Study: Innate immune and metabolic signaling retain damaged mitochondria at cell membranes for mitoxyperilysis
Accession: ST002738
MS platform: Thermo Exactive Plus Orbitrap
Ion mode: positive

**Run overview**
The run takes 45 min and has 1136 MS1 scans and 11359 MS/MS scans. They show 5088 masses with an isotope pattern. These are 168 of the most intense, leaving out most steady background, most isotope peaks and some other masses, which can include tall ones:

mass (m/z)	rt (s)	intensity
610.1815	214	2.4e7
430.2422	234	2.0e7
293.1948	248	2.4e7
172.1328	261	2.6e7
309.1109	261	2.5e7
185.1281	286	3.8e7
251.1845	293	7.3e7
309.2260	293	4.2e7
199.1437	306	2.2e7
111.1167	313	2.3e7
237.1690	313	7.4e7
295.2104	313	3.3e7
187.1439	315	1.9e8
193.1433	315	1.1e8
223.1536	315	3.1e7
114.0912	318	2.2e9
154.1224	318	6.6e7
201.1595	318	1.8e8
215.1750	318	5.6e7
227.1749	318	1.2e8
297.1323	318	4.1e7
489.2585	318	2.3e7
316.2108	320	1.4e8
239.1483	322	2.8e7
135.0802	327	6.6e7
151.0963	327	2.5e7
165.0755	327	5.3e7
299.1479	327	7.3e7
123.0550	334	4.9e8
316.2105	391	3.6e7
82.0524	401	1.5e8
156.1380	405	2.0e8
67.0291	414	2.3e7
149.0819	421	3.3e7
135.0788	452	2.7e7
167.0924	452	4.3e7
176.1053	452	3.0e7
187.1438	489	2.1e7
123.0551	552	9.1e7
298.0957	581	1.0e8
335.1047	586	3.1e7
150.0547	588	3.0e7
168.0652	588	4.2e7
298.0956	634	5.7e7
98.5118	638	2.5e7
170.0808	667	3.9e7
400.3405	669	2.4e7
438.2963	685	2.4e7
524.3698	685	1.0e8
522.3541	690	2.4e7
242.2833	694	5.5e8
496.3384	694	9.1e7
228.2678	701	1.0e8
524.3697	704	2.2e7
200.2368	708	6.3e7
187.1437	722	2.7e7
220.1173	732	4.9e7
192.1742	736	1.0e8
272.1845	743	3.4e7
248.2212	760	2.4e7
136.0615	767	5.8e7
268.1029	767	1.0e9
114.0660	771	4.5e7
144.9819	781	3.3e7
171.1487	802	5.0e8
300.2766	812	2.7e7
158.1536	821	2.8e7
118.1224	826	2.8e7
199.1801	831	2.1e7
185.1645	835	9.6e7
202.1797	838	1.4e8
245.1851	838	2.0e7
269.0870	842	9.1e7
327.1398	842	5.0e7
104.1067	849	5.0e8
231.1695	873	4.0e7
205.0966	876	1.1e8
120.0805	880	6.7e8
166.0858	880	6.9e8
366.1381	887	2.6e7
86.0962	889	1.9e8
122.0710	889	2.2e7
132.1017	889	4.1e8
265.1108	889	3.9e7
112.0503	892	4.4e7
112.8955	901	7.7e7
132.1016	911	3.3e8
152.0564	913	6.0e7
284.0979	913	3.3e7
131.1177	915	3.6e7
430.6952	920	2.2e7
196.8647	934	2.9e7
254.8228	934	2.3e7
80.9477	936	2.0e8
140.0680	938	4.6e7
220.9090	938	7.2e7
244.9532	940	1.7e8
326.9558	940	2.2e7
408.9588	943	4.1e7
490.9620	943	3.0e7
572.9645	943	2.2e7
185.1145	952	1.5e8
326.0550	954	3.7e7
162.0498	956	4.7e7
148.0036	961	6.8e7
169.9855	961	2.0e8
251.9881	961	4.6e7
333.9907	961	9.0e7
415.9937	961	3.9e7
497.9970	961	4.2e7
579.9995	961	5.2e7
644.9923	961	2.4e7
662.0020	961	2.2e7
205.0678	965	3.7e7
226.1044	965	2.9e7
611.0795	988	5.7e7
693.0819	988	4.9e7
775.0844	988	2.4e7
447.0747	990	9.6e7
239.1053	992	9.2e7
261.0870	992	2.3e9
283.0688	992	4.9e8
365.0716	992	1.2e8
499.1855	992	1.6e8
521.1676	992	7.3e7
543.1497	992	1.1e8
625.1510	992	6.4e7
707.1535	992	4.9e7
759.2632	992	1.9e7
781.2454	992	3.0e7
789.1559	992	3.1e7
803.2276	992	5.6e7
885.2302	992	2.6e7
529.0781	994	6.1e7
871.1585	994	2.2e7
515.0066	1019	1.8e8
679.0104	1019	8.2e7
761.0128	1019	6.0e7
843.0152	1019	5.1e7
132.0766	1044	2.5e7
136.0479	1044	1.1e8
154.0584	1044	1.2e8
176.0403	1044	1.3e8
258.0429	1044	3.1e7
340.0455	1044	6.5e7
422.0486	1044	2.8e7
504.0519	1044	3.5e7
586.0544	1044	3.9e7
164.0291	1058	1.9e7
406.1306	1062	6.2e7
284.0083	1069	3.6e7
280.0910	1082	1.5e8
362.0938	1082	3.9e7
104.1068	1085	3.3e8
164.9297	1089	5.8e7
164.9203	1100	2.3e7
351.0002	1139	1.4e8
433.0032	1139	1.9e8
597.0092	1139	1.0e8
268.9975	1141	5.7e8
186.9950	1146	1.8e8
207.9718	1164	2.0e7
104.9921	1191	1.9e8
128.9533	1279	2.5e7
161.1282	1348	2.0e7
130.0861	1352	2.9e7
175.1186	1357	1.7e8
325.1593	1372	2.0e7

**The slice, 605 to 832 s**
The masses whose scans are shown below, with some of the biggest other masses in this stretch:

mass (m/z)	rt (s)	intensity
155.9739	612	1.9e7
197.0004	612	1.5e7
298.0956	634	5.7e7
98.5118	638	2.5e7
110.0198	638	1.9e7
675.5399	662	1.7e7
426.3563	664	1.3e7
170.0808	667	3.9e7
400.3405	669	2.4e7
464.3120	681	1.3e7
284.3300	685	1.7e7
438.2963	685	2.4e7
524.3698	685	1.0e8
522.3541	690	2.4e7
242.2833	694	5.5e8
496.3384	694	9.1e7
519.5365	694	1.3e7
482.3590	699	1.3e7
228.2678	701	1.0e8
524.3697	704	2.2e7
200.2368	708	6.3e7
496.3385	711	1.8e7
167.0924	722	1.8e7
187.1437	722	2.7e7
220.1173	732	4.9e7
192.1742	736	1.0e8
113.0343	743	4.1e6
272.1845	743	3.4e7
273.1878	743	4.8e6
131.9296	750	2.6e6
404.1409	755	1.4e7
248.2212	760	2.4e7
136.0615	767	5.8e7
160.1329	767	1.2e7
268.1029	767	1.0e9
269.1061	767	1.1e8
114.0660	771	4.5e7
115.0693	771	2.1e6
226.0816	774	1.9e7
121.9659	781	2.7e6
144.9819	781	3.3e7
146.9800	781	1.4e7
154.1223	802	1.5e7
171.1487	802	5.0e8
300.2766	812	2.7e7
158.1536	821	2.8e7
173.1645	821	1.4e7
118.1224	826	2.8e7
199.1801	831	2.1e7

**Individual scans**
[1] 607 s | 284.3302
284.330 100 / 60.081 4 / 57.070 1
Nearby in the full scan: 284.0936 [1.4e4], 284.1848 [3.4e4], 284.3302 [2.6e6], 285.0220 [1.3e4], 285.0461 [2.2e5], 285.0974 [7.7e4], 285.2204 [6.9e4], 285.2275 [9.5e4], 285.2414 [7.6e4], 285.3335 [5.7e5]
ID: Fragment formulas: 60.081 C3H10N+, 57.070 C4H9+. Ion C19H42N+, likely [M]+ of C19H42N; structure open. (p = 0.99).
Structure candidates for C19H42N [M]+, most likely first: cetrimonium, CCCCCCCCCCCCCCCC[N+](C)(C)C, p=0.17 | something else, p=0.83

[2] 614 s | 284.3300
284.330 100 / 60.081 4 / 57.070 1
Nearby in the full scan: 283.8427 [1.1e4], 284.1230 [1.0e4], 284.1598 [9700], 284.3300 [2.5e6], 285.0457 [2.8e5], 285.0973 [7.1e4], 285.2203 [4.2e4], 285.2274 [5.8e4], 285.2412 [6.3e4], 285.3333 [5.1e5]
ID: Ion C19H42N+, likely [M]+ of C19H42N; structure open. (p = 0.99).
Structure candidates for C19H42N [M]+, most likely first: cetrimonium, CCCCCCCCCCCCCCCC[N+](C)(C)C, p=0.17 | something else, p=0.83

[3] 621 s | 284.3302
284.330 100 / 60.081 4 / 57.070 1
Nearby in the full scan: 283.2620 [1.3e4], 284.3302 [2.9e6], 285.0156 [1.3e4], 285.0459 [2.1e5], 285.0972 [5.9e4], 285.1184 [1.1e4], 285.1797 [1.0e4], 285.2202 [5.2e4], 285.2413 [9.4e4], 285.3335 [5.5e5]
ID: Ion C19H42N+, likely [M]+ of C19H42N; structure open. (p = 0.99).
Structure candidates for C19H42N [M]+, most likely first: cetrimonium, CCCCCCCCCCCCCCCC[N+](C)(C)C, p=0.17 | something else, p=0.83

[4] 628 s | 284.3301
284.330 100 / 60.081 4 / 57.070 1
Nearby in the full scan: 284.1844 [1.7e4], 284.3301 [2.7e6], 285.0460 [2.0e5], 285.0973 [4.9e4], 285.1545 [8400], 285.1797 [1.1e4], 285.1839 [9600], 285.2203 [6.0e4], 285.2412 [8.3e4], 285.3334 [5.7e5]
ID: Ion C19H42N+, likely [M]+ of C19H42N; structure open. (p = 0.99). Likely class: Organonitrogen compounds.
Structure candidates for C19H42N [M]+, most likely first: cetrimonium, CCCCCCCCCCCCCCCC[N+](C)(C)C, p=0.17 | something else, p=0.83

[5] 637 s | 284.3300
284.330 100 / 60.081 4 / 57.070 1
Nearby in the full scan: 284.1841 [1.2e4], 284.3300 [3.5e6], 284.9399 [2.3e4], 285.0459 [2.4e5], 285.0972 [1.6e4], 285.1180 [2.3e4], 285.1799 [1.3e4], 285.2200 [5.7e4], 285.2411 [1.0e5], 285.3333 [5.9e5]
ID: Ion C19H42N+, likely [M]+ of C19H42N; structure open. (p = 0.99).
Structure candidates for C19H42N [M]+, most likely first: cetrimonium, CCCCCCCCCCCCCCCC[N+](C)(C)C, p=0.17 | something else, p=0.83

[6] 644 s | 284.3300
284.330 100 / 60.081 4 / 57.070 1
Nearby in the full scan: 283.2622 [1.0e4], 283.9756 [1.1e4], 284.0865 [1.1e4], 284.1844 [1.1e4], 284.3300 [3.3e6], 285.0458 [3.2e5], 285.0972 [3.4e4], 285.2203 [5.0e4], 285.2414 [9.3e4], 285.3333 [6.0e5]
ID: Assigned product ions: 60.081 C3H10N+, 57.070 C4H9+. Ion C19H42N+, likely [M]+ of C19H42N; structure open. (p = 0.99). Likely class: Organonitrogen compounds.
Structure candidates for C19H42N [M]+, most likely first: cetrimonium, CCCCCCCCCCCCCCCC[N+](C)(C)C, p=0.17 | something else, p=0.83

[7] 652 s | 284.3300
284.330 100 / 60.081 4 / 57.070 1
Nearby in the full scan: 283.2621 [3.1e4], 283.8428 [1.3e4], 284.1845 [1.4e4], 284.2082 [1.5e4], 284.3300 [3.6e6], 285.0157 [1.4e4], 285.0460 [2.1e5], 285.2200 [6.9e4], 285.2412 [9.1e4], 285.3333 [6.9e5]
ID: Ion C19H42N+, likely [M]+ of C19H42N; structure open. (p = 0.99).
Structure candidates for C19H42N [M]+, most likely first: cetrimonium, CCCCCCCCCCCCCCCC[N+](C)(C)C, p=0.17 | something else, p=0.83

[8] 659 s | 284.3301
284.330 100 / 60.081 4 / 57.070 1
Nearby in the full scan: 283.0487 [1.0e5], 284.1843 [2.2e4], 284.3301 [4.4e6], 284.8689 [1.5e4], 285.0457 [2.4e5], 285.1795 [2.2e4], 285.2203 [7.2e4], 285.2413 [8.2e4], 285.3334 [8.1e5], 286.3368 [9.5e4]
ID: Peaks explained: 60.081 C3H10N+, 57.070 C4H9+. Ion C19H42N+, likely [M]+ of C19H42N; structure open. (p = 0.99). Likely class: Organonitrogen compounds.
Structure candidates for C19H42N [M]+, most likely first: cetrimonium, CCCCCCCCCCCCCCCC[N+](C)(C)C, p=0.17 | something else, p=0.83

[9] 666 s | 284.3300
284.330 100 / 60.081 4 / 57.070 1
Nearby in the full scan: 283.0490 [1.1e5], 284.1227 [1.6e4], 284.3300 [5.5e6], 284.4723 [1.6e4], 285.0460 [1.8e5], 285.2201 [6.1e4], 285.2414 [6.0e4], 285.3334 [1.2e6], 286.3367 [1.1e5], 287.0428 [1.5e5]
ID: Fragment formulas: 60.081 C3H10N+, 57.070 C4H9+. Ion C19H42N+, likely [M]+ of C19H42N; structure open. (p = 0.99).
Structure candidates for C19H42N [M]+, most likely first: cetrimonium, CCCCCCCCCCCCCCCC[N+](C)(C)C, p=0.17 | something else, p=0.83

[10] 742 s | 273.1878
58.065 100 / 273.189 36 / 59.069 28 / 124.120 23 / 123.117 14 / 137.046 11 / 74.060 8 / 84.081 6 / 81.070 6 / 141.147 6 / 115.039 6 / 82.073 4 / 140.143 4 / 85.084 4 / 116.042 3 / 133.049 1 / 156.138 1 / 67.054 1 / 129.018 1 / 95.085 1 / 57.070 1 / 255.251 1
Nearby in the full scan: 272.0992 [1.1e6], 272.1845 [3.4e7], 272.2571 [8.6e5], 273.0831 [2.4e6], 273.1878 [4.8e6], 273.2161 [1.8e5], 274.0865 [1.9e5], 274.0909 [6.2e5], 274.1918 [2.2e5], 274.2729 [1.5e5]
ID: Ion C14H26NO4+, likely [M+H]+ of C14H25NO4; structure open. What was isolated is the M+1 isotope of that ion. (p = 0.91)

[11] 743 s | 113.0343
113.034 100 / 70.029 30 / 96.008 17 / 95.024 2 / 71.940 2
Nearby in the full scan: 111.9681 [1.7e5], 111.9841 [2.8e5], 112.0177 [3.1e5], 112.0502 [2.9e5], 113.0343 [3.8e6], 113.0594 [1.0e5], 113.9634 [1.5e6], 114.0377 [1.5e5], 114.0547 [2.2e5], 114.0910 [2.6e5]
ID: [M+H]+ of C4H4N2O2, probably Uracil, O=c1cc[nH]c(=O)[nH]1. (p = 0.80).
Structure candidates for C4H4N2O2 [M+H]+, most likely first: Uracil, O=c1cc[nH]c(=O)[nH]1, p=0.80 | something else, p=0.20

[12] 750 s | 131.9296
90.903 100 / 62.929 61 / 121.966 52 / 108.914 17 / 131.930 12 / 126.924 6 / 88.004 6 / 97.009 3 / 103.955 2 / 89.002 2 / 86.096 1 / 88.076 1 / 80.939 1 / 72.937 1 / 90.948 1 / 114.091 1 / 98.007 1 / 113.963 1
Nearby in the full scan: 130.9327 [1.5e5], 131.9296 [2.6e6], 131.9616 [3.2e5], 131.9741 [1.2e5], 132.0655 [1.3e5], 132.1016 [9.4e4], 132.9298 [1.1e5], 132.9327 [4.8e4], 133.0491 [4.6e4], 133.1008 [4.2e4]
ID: Reads as inorganic or metal-containing ion. (p = 0.80)

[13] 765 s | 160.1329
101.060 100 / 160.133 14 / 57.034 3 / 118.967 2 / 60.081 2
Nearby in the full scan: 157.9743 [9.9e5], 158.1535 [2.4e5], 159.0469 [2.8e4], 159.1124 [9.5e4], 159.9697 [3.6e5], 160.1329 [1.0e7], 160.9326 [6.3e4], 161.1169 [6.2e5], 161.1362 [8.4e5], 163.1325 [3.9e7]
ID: [M]+ of C8H18NO2; best candidate, uncertain: Propionylcholine, CCC(=O)OCC[N+](C)(C)C. (p = 0.62).
Structure candidates for C8H18NO2 [M]+, most likely first: Propionylcholine, CCC(=O)OCC[N+](C)(C)C, p=0.62 | something else, p=0.38

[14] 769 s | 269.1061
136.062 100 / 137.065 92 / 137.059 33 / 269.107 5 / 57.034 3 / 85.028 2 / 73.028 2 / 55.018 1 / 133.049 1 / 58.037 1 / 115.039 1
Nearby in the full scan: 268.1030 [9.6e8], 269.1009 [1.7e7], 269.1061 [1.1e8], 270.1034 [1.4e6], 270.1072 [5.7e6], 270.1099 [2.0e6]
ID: [M+H]+ of C10H13N5O4; probably Adenosine, Nc1ncnc2c1ncn2C1OC(CO)C(O)C1O or a near isomer. What was isolated is the M+1 isotope of that ion. (p = 0.71)

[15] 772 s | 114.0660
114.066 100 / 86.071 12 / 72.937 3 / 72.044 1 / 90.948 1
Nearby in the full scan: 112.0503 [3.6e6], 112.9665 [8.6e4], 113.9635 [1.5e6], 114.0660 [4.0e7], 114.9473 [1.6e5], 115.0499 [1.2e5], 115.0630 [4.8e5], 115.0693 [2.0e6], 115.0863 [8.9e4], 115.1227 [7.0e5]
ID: Ion C4H8N3O+, likely [M+H]+ of C4H7N3O; structure open. (p = 0.86)

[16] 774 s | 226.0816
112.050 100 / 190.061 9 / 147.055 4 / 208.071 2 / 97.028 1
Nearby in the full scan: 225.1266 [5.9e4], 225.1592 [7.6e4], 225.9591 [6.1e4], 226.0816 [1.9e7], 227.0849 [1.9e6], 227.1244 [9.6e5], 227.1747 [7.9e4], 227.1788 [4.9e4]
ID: Fragment formulas: 190.061 C9H8N3O2+, 112.050 C4H6N3O+. [M+H]+ of C9H11N3O4; best candidate, uncertain: Ancitabine, N=c1ccn2c(n1)OC1C(O)C(CO)OC12. (p = 0.60).
Structure candidates for C9H11N3O4 [M+H]+, most likely first: Ancitabine, N=c1ccn2c(n1)OC1C(O)C(CO)OC12, p=0.60 | 3'-deoxy-3',4'-didehydro-cytidine, Nc1ccn(C2OC(CO)=CC2O)c(=O)n1, p=0.08 | N=c1ccn2c(n1)OCC1C(O)C(O)OC12, p=0.08 | N=c1ccn2c(n1)OC1C(CO)C(O)OC12, p=0.07 | something else, p=0.17

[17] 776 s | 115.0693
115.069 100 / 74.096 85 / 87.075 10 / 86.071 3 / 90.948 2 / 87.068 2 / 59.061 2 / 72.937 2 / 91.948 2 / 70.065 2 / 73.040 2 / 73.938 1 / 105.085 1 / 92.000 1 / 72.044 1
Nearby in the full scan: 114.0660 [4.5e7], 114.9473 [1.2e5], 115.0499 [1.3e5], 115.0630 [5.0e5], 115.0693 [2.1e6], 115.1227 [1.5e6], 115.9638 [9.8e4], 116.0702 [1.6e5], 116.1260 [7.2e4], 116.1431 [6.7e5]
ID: Composition C4H8N3O+; not identified further. What was isolated is the M+1 isotope of that ion. The spectrum may be mixed.

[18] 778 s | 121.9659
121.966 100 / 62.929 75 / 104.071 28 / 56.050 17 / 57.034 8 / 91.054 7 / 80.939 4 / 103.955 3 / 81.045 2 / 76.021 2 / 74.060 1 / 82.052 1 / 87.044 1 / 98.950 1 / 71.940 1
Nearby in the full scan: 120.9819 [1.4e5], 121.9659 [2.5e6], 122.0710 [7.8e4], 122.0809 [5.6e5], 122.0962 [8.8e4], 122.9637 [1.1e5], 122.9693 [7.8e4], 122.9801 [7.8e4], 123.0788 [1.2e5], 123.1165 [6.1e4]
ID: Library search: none. No formula scored well.

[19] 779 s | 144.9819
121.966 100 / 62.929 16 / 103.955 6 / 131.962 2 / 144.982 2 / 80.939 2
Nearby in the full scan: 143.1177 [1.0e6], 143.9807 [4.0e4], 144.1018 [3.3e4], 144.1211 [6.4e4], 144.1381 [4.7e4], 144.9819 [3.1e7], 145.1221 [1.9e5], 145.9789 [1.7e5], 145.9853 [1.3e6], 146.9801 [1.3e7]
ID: Reads as inorganic or metal-containing ion. (p = 0.80)

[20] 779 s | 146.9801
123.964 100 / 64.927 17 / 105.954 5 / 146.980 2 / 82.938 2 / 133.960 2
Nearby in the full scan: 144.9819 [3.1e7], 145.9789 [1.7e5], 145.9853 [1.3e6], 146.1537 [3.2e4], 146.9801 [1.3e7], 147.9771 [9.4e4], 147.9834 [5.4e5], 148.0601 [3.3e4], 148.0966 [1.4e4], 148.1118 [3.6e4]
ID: Likely magnesium adduct ion: MgC2H4N2O2Cl+. (p = 0.69)

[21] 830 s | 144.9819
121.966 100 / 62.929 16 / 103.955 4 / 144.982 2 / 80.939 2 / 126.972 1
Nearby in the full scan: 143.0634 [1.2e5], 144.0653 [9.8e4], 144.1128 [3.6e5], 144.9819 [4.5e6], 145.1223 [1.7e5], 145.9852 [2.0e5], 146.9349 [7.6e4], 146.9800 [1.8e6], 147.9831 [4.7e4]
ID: Reads as inorganic or metal-containing ion. (p = 0.80)

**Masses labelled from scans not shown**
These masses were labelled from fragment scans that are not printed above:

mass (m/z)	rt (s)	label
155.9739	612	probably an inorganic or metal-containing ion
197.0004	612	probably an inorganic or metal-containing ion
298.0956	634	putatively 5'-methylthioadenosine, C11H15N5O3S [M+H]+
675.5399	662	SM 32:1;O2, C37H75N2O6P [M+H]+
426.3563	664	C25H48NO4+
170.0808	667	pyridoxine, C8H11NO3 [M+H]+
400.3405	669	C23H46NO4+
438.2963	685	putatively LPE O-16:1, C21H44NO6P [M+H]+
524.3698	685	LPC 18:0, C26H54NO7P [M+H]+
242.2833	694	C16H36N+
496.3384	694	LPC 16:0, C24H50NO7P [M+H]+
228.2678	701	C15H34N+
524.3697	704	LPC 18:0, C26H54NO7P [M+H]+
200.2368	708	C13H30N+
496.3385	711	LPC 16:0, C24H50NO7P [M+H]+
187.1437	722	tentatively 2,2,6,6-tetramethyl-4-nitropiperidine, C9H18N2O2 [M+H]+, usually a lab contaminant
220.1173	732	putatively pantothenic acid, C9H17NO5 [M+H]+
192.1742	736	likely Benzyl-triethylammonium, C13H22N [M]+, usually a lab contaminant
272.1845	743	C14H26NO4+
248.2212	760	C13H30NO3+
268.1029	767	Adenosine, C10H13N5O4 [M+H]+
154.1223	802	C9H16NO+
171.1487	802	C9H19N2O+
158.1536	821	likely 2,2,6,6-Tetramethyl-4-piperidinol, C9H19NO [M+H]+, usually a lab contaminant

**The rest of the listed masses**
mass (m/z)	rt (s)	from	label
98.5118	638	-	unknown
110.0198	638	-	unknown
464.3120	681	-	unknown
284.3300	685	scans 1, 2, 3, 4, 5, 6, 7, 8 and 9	probably C19H42N [M]+
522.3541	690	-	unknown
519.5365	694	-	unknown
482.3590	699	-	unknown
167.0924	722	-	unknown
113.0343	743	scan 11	likely Uracil, C4H4N2O2 [M+H]+
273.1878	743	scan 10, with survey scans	probably an isotope peak of 272.1845
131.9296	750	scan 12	probably an inorganic or metal-containing ion
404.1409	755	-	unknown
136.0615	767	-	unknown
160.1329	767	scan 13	tentatively Propionylcholine, C8H18NO2 [M]+
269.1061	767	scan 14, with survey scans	probably an isotope peak of 268.1029
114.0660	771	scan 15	probably C4H7N3O [M+H]+
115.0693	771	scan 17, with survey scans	probably an isotope peak of 114.0660
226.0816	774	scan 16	tentatively Ancitabine, C9H11N3O4 [M+H]+
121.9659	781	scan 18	unknown
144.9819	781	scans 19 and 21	probably an inorganic or metal-containing ion
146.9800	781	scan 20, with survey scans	probably an isotope peak of 144.9819
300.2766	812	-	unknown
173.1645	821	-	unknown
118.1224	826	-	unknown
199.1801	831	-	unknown